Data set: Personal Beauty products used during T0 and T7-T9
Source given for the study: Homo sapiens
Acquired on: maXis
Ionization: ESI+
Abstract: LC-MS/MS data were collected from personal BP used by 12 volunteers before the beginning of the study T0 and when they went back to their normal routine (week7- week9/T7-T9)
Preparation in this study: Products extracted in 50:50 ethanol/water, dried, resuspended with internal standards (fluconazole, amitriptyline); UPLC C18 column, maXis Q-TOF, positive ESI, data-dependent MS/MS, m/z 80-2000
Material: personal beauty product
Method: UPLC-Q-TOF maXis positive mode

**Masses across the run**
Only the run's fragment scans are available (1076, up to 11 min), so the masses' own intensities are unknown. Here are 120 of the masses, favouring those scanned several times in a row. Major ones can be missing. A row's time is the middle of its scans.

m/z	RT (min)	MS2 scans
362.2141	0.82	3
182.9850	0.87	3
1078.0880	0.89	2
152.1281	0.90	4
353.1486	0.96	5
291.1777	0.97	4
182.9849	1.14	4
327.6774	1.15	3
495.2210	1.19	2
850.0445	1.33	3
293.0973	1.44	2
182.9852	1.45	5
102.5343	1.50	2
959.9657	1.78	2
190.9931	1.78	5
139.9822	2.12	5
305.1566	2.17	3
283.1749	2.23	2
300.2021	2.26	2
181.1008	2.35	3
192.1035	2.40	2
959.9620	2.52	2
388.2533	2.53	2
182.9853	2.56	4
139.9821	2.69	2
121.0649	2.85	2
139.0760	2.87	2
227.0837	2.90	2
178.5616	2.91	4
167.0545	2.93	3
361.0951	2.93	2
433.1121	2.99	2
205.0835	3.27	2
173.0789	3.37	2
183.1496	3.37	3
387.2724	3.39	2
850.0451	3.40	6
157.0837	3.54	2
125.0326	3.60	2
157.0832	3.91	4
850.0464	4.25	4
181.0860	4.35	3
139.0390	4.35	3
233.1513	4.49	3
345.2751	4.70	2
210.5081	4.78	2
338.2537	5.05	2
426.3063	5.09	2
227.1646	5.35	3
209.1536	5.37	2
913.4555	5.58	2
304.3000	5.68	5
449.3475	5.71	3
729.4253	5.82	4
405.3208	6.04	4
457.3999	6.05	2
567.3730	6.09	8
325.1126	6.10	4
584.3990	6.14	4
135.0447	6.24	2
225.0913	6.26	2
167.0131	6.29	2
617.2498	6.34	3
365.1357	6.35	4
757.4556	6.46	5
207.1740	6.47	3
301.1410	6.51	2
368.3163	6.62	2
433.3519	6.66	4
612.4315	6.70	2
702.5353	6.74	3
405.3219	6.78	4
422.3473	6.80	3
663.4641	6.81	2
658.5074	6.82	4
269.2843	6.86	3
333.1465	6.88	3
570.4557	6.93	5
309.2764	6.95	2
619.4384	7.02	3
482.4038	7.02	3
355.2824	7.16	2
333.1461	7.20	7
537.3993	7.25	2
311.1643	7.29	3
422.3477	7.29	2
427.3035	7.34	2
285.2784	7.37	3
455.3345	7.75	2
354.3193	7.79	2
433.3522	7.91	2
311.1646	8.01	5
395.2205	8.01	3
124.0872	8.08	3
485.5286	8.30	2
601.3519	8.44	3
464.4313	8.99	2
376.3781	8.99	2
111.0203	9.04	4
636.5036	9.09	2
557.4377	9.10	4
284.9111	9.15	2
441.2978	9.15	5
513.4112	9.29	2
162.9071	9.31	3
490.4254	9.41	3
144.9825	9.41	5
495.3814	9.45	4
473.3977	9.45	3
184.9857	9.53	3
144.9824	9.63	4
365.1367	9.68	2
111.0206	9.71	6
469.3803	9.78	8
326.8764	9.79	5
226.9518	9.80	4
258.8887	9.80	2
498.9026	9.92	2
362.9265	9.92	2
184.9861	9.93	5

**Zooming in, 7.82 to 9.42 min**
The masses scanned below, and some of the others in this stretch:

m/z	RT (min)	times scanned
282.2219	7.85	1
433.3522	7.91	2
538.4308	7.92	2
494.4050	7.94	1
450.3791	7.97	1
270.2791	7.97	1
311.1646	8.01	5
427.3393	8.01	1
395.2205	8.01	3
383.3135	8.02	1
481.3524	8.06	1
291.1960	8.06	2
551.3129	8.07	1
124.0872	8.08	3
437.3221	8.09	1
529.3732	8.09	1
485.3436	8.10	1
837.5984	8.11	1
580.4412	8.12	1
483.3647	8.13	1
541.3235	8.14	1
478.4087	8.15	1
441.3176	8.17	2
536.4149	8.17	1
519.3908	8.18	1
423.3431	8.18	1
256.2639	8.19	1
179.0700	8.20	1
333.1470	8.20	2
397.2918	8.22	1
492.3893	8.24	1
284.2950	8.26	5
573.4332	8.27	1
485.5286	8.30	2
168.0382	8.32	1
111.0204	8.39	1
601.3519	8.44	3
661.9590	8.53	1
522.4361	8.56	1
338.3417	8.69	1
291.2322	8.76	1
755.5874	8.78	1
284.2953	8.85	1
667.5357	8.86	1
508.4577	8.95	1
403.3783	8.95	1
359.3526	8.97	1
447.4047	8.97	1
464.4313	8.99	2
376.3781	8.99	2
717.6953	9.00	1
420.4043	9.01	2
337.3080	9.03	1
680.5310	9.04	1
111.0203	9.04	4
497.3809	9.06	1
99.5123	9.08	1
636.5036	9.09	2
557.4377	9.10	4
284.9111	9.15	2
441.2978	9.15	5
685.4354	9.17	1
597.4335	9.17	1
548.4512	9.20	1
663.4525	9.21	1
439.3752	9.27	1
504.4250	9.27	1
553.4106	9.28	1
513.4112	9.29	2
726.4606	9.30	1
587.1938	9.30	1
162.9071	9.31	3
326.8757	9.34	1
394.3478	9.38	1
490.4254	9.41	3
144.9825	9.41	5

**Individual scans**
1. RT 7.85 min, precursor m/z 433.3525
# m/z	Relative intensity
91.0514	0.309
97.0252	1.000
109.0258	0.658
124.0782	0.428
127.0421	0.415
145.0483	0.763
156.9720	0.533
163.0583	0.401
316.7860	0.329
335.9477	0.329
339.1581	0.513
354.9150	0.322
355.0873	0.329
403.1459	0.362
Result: Ion formula C24H49O6+; adduct and structure open. This scan alone may not settle the call. Some main peaks are unassigned, so the spectrum may be mixed.

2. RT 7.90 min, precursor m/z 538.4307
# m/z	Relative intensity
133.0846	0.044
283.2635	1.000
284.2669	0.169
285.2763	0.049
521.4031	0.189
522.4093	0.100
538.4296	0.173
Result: Mass differences fit NH3 to 521.4031. Assigned ions: 521.4031 C28H57O8+, 285.2763 C18H37O2+, 283.2635 C18H35O2+. [M+NH4]+ of C28H56O8; a weak lead is CCCCCCCCCCCCCCCC(=O)OCCOCCOCCOCCOCCOCCO or something close to it. (p = 0.69)

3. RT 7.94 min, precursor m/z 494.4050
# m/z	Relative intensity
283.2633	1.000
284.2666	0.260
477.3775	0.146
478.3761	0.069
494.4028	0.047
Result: Mass differences fit NH3 to 477.3775. Fragments: 478.3761 C25H52NO7+, 477.3775 C26H53O7+. Ion formula C26H56NO7+; adduct and structure open. Some main peaks are unassigned, so the spectrum may be mixed.

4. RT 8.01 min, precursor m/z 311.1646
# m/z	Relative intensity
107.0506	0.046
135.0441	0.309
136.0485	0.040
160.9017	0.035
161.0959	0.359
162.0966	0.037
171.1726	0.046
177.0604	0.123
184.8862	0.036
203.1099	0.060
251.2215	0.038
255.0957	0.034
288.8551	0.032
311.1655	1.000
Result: Tentatively Avobenzone, COc1ccc(C(=O)CC(=O)c2ccc(C(C)(C)C)cc2)cc1 (C20H22O3, [M+H]+). (p = 0.56).
Chance of each structure for C20H22O3 [M+H]+:
  Avobenzone, COc1ccc(C(=O)CC(=O)c2ccc(C(C)(C)C)cc2)cc1: 0.56
  1-(3-tert-butylphenyl)-3-(4-methoxyphenyl)propane-1,3-dione, COc1ccc(C(=O)CC(=O)c2cccc(C(C)(C)C)c2)cc1: 0.13
  none of these: 0.31

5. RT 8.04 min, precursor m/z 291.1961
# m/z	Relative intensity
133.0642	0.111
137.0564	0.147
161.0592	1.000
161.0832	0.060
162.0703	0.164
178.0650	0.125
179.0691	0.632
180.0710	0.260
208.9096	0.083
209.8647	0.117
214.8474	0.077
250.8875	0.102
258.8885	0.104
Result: Ion formula probably C18H27O3+. The call may need more than this one scan. (p = 0.61)

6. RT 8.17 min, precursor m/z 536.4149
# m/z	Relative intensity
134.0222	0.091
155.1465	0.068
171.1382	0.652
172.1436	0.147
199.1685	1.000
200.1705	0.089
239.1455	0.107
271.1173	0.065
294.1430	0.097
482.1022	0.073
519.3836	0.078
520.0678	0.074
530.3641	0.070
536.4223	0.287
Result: Ion formula probably C28H58NO8+. (p = 0.57)

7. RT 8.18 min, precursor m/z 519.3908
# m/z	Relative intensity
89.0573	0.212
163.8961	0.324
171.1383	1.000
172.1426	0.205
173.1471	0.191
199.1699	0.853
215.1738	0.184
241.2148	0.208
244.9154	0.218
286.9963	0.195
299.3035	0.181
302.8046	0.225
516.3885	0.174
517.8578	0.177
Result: Ion formula probably C28H55O8+. Some main peaks are unassigned, so the spectrum may be mixed.

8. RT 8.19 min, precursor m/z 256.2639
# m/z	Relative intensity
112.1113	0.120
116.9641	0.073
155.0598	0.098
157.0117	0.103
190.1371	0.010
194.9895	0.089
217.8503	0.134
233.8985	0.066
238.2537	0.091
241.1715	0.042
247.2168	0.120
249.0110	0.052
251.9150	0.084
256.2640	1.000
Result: Mass differences fit H2O to 238.2537. Small ions: 112.1113 C7H14N+.

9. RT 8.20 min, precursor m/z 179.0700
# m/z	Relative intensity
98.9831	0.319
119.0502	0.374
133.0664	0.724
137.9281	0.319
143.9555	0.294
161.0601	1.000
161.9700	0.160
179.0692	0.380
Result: Mass differences fit H2O to 161.0601. Ion C10H11O3+, likely [M+H]+ of C10H10O3; structure open.

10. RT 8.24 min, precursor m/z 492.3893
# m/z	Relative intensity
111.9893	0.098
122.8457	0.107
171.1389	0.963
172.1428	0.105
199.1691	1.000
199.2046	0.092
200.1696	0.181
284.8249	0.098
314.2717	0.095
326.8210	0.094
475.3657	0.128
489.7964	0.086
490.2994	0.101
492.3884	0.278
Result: Fragment formulas: 475.3657 C26H51O7+, 199.2046 C13H27O+, 199.1691 C12H23O2+, 171.1389 C10H19O2+. Ion formula probably C26H54NO7+. (p = 0.57)

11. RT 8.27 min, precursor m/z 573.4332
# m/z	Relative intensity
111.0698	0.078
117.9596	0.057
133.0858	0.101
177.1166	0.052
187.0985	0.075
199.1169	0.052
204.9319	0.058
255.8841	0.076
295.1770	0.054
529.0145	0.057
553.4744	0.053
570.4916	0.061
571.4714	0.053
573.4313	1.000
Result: Ion formula C30H62NaO8+; adduct and structure open. Another ion of the same compound would help confirm this.

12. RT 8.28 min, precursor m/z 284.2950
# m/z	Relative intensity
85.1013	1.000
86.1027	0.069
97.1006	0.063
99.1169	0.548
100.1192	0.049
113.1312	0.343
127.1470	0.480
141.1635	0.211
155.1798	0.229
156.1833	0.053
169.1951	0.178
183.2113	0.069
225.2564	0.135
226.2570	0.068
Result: Ion formula C18H38NO+; adduct and structure open. (p = 0.99)

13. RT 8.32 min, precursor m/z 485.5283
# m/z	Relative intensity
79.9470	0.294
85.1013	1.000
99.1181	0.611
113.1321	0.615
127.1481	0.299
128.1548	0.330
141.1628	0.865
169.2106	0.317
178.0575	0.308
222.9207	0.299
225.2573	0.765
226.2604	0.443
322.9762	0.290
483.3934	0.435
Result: Small ions: 141.1628 C10H21+, 127.1481 C9H19+, 113.1321 C8H17+, 99.1181 C7H15+, 85.1013 C6H13+.

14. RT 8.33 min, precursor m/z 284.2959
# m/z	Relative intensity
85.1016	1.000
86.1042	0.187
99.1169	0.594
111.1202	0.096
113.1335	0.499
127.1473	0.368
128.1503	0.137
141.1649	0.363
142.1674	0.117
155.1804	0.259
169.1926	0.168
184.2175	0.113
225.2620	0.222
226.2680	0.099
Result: Ion formula C18H38NO+; adduct and structure open. (p = 0.99)

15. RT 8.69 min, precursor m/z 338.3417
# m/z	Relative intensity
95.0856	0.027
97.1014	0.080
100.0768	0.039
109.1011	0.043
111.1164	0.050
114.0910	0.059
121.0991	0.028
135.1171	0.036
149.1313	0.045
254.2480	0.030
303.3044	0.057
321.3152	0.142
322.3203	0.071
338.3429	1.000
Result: Ion C22H44NO+, likely [M+H]+ of C22H43NO; structure open. (p = 0.95)

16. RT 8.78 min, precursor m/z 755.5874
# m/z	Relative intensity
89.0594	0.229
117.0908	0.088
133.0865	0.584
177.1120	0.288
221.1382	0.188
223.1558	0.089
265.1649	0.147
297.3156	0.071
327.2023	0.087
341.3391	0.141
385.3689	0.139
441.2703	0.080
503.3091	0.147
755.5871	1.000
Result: Assigned ions: 177.1120 C8H17O4+, 133.0865 C6H13O3+, 89.0594 C4H9O2+. [M+H]+ of C40H82O12; a weak lead is CCCCCCCCCCCCCCCCCCOCCOCCOCCOCCOCCOCCOCCOCCOCCOCCOCCO or something close to it. (p = 0.51).
Chance of each structure for C40H82O12 [M+H]+:
  CCCCCCCCCCCCCCCCCCOCCOCCOCCOCCOCCOCCOCCOCCOCCOCCOCCO: 0.38
  none of these: 0.62

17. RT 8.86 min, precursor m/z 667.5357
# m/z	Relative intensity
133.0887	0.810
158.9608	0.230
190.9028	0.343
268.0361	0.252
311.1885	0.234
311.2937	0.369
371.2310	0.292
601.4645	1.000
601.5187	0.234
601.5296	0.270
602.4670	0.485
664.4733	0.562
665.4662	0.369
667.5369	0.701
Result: Unassigned.

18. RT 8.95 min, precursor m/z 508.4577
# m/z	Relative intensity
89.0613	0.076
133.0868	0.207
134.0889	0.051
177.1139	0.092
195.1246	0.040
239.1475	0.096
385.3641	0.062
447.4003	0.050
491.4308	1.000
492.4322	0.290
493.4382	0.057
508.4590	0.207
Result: Ion C28H62NO6+, likely [M+NH4]+ of C28H58O6; structure open. (p = 0.96).
Chance of each structure for C28H58O6 [M+NH4]+:
  2-[2-[2-[2-(2-octadecoxyethoxy)ethoxy]ethoxy]ethoxy]ethanol, CCCCCCCCCCCCCCCCCCOCCOCCOCCOCCOCCO: 0.44
  none of these: 0.56

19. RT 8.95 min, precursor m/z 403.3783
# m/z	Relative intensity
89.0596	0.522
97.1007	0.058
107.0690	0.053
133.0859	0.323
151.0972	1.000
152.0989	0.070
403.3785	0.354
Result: Ion formula C24H51O4+; adduct and structure open. (p = 1.00)

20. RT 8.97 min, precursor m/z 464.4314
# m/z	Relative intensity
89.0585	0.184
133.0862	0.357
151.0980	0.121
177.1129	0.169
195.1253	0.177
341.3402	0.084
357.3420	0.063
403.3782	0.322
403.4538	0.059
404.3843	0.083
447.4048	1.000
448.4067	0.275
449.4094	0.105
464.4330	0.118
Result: Mass differences fit NH3 to 447.4048. Fragments: 447.4048 C26H55O5+, 403.3782 C24H51O4+. [M+NH4]+ of C26H54O5; a weak lead is 2-[2-[2-(2-octadecoxyethoxy)ethoxy]ethoxy]ethanol, CCCCCCCCCCCCCCCCCCOCCOCCOCCOCCO or something close to it. (p = 0.50)

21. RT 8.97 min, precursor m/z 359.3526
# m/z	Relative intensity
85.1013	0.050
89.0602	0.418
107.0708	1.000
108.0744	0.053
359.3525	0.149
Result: Ion C22H47O3+, likely [M+H]+ of C22H46O3; structure open. (p = 0.98).
Chance of each structure for C22H46O3 [M+H]+:
  2-(2-octadecoxyethoxy)ethanol, CCCCCCCCCCCCCCCCCCOCCOCCO: 0.41
  2-[2-(16-methylheptadecoxy)ethoxy]ethanol, CC(C)CCCCCCCCCCCCCCCOCCOCCO: 0.03
  none of these: 0.56

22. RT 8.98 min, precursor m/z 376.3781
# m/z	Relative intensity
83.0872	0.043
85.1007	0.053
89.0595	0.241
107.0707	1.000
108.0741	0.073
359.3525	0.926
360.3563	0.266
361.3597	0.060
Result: Appears at about the same time as scan 21, and together they fit one molecule, C22H46O3, as [M+H]+ there and [M+NH4]+ here. The ion is then C22H50NO3+.
Chance of each structure for C22H46O3 [M+NH4]+:
  2-(2-octadecoxyethoxy)ethanol, CCCCCCCCCCCCCCCCCCOCCOCCO: 0.43
  2-[2-(16-methylheptadecoxy)ethoxy]ethanol, CC(C)CCCCCCCCCCCCCCCOCCOCCO: 0.03
  none of these: 0.54

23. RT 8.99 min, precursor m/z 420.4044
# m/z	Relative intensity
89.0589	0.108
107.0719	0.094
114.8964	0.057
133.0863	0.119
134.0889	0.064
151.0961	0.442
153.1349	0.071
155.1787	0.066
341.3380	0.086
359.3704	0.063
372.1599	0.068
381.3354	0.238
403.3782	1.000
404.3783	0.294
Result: Mass differences fit NH3 to 403.3782. Ion formula probably C24H54NO4+. This scan alone may not settle the call. (p = 0.71).
Chance of each structure for C24H50O4 [M+NH4]+:
  2-[2-(2-octadecoxyethoxy)ethoxy]ethanol, CCCCCCCCCCCCCCCCCCOCCOCCOCCO: 0.24
  none of these: 0.76

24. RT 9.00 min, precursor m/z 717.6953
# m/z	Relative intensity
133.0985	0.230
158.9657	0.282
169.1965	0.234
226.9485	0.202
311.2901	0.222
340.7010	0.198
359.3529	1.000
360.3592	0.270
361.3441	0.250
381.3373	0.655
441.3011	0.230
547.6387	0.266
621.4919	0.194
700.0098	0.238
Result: Comes out with scan 21, and the two masses fit one molecule, C22H46O3, as [M+H]+ there and [2M+H]+ here. That would make the ion C44H93O6+.

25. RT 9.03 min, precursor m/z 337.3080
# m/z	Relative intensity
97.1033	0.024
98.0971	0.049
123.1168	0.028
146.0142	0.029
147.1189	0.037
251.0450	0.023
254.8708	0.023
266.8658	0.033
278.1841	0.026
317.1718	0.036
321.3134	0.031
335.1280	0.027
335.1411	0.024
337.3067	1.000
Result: Small ions: 123.1168 C9H15+, 98.0971 C6H12N+.

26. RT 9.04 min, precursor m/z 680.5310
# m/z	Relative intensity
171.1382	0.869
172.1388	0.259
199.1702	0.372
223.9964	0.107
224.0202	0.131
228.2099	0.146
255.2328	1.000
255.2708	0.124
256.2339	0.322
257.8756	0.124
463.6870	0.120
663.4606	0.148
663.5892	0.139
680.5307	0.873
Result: Tentative formulas, best first: C36H74NO10+, score 0.16.

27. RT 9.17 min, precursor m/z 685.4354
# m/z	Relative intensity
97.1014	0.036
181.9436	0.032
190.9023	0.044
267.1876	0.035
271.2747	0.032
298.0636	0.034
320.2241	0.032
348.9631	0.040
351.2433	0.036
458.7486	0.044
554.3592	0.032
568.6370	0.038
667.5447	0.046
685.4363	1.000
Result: Ion formula C42H63NaO4P+; adduct and structure open. Another ion of the same compound would help confirm this.

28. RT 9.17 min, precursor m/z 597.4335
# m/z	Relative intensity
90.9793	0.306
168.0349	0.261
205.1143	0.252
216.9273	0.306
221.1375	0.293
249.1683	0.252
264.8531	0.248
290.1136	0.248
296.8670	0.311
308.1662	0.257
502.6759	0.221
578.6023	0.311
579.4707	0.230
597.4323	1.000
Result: Ion formula C32H62NaO8+; adduct and structure open. Another ion of the same compound would help confirm this. Some main peaks are unassigned, so the spectrum may be mixed.

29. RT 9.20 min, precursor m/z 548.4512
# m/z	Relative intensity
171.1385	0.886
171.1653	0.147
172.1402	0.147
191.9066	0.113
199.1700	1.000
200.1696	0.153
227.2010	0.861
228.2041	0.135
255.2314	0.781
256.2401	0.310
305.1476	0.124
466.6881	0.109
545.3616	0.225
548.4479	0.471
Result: [M+NH4]+ of C30H58O7; a weak lead is CCCCCCCCCCCC(=O)OCCOCCOCCOCCOC(=O)CCCCCCCCC or something close to it. This scan alone may not settle the call. (p = 0.62)

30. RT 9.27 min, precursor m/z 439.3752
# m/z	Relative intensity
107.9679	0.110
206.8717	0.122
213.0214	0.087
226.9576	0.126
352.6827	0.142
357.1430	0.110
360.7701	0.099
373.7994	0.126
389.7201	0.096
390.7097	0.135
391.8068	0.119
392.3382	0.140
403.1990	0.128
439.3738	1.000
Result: Ion formula C25H52NaO4+; adduct and structure open. Another ion of the same compound would help confirm this.

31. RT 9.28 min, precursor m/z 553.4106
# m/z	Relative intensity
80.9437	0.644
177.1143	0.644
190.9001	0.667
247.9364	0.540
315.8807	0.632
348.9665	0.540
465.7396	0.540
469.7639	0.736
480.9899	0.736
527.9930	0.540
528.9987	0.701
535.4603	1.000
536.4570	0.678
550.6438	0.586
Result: Elutes with scan 29, and the two masses fit one molecule, C30H58O7, as [M+NH4]+ there and [M+Na]+ here. That would make the ion C30H58NaO7+.

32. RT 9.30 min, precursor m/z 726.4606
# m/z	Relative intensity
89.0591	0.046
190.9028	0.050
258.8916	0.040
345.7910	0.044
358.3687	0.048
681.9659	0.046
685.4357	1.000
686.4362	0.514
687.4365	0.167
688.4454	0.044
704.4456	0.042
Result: Tentative formulas, best first: C42H64NO9+, score 0.09.

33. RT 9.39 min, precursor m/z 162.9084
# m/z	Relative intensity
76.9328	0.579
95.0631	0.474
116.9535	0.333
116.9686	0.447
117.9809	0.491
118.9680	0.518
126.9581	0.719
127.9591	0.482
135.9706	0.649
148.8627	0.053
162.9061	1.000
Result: Likely inorganic or metal-containing ion. This scan alone may not settle the call. (p = 0.61)

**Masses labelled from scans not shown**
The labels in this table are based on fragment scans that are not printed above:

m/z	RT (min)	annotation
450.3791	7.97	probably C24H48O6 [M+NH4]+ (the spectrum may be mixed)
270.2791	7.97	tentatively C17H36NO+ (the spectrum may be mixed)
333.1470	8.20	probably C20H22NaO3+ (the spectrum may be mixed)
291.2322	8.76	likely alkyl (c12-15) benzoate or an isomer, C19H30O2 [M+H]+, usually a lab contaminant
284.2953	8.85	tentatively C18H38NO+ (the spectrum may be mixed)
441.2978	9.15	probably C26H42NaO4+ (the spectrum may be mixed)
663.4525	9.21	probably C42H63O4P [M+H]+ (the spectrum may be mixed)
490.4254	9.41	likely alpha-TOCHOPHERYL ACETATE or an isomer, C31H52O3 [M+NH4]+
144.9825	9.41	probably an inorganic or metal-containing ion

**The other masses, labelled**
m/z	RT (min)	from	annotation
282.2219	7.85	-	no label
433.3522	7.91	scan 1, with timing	probably [M+H]+ of the molecule that gives 450.3791 (C24H48O6)
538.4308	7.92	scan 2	tentatively CCCCCCCCCCCCCCCC(=O)OCCOCCOCCOCCOCCOCCO or an isomer, C28H56O8 [M+NH4]+, usually a lab contaminant
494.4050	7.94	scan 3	probably C26H56NO7+ (the spectrum may be mixed)
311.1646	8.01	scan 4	tentatively Avobenzone, C20H22O3 [M+H]+
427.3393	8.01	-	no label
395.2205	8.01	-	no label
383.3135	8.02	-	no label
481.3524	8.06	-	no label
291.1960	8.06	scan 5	tentatively C18H27O3+
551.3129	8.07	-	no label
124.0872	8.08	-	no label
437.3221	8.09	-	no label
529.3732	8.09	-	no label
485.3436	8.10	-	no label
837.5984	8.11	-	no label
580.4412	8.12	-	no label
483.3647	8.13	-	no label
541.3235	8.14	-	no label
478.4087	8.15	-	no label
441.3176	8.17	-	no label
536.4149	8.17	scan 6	tentatively C28H58NO8+
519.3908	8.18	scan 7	tentatively C28H55O8+ (the spectrum may be mixed)
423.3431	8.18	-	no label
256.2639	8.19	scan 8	no label
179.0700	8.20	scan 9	probably C10H10O3 [M+H]+
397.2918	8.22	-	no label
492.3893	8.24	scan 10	tentatively C26H54NO7+
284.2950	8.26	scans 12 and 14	C18H38NO+
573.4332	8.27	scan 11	probably C30H62NaO8+
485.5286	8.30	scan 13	no label
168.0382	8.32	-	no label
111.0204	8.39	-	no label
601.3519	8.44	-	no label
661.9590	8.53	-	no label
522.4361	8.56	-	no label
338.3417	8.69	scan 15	probably C22H43NO [M+H]+
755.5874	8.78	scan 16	tentatively CCCCCCCCCCCCCCCCCCOCCOCCOCCOCCOCCOCCOCCOCCOCCOCCOCCO or an isomer, C40H82O12 [M+H]+, usually a lab contaminant
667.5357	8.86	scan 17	no label
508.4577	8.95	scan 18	probably C28H58O6 [M+NH4]+
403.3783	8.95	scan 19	C24H51O4+
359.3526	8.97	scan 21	probably C22H46O3 [M+H]+
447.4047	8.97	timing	probably [M+H]+ of the molecule that gives 464.4313 (C26H54O5), usually a lab contaminant
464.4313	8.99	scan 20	tentatively 2-[2-[2-(2-octadecoxyethoxy)ethoxy]ethoxy]ethanol or an isomer, C26H54O5 [M+NH4]+, usually a lab contaminant
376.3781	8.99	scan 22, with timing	probably [M+NH4]+ of the molecule that gives 359.3526 (C22H46O3)
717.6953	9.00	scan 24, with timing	probably [2M+H]+ of the molecule that gives 359.3526 (C22H46O3)
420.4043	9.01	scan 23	tentatively C24H54NO4+
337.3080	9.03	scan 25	no label
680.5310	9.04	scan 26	no label
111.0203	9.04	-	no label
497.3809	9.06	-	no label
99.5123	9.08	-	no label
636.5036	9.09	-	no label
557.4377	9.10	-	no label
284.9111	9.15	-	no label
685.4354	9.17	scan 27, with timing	probably [M+Na]+ of the molecule that gives 663.4525 (C42H63O4P)
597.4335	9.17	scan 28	probably C32H62NaO8+ (the spectrum may be mixed)
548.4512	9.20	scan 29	tentatively CCCCCCCCCCCC(=O)OCCOCCOCCOCCOC(=O)CCCCCCCCC or an isomer, C30H58O7 [M+NH4]+, usually a lab contaminant
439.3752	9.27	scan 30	probably C25H52NaO4+
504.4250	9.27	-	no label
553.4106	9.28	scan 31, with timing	probably [M+Na]+ of the molecule that gives 548.4512 (tentatively CCCCCCCCCCCC(=O)OCCOCCOCCOCCOC(=O)CCCCCCCCC or an isomer), usually a lab contaminant
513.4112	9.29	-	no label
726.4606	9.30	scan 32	no label
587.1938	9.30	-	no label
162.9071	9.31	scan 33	probably an inorganic or metal-containing ion
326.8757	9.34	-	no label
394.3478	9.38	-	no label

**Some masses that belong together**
- At 7.97 min, 2 masses probably come from one molecule, C24H48O6: 450.3791 [M+NH4]+ and 433.3522 [M+H]+.
- At 8.97 min, 3 masses probably come from one molecule, C22H46O3: 359.3526 [M+H]+, 376.3781 [M+NH4]+ and 717.6953 [2M+H]+.
- At 8.99 min, 2 masses probably come from one molecule, tentatively 2-[2-[2-(2-octadecoxyethoxy)ethoxy]ethoxy]ethanol or an isomer (C26H54O5), usually a lab contaminant: 464.4313 [M+NH4]+ and 447.4047 [M+H]+.
- At 9.20 min, 2 masses probably come from one molecule, tentatively CCCCCCCCCCCC(=O)OCCOCCOCCOCCOC(=O)CCCCCCCCC or an isomer (C30H58O7), usually a lab contaminant: 548.4512 [M+NH4]+ and 553.4106 [M+Na]+.
- At 9.21 min, 2 masses probably come from one molecule, C42H63O4P: 663.4525 [M+H]+ and 685.4354 [M+Na]+.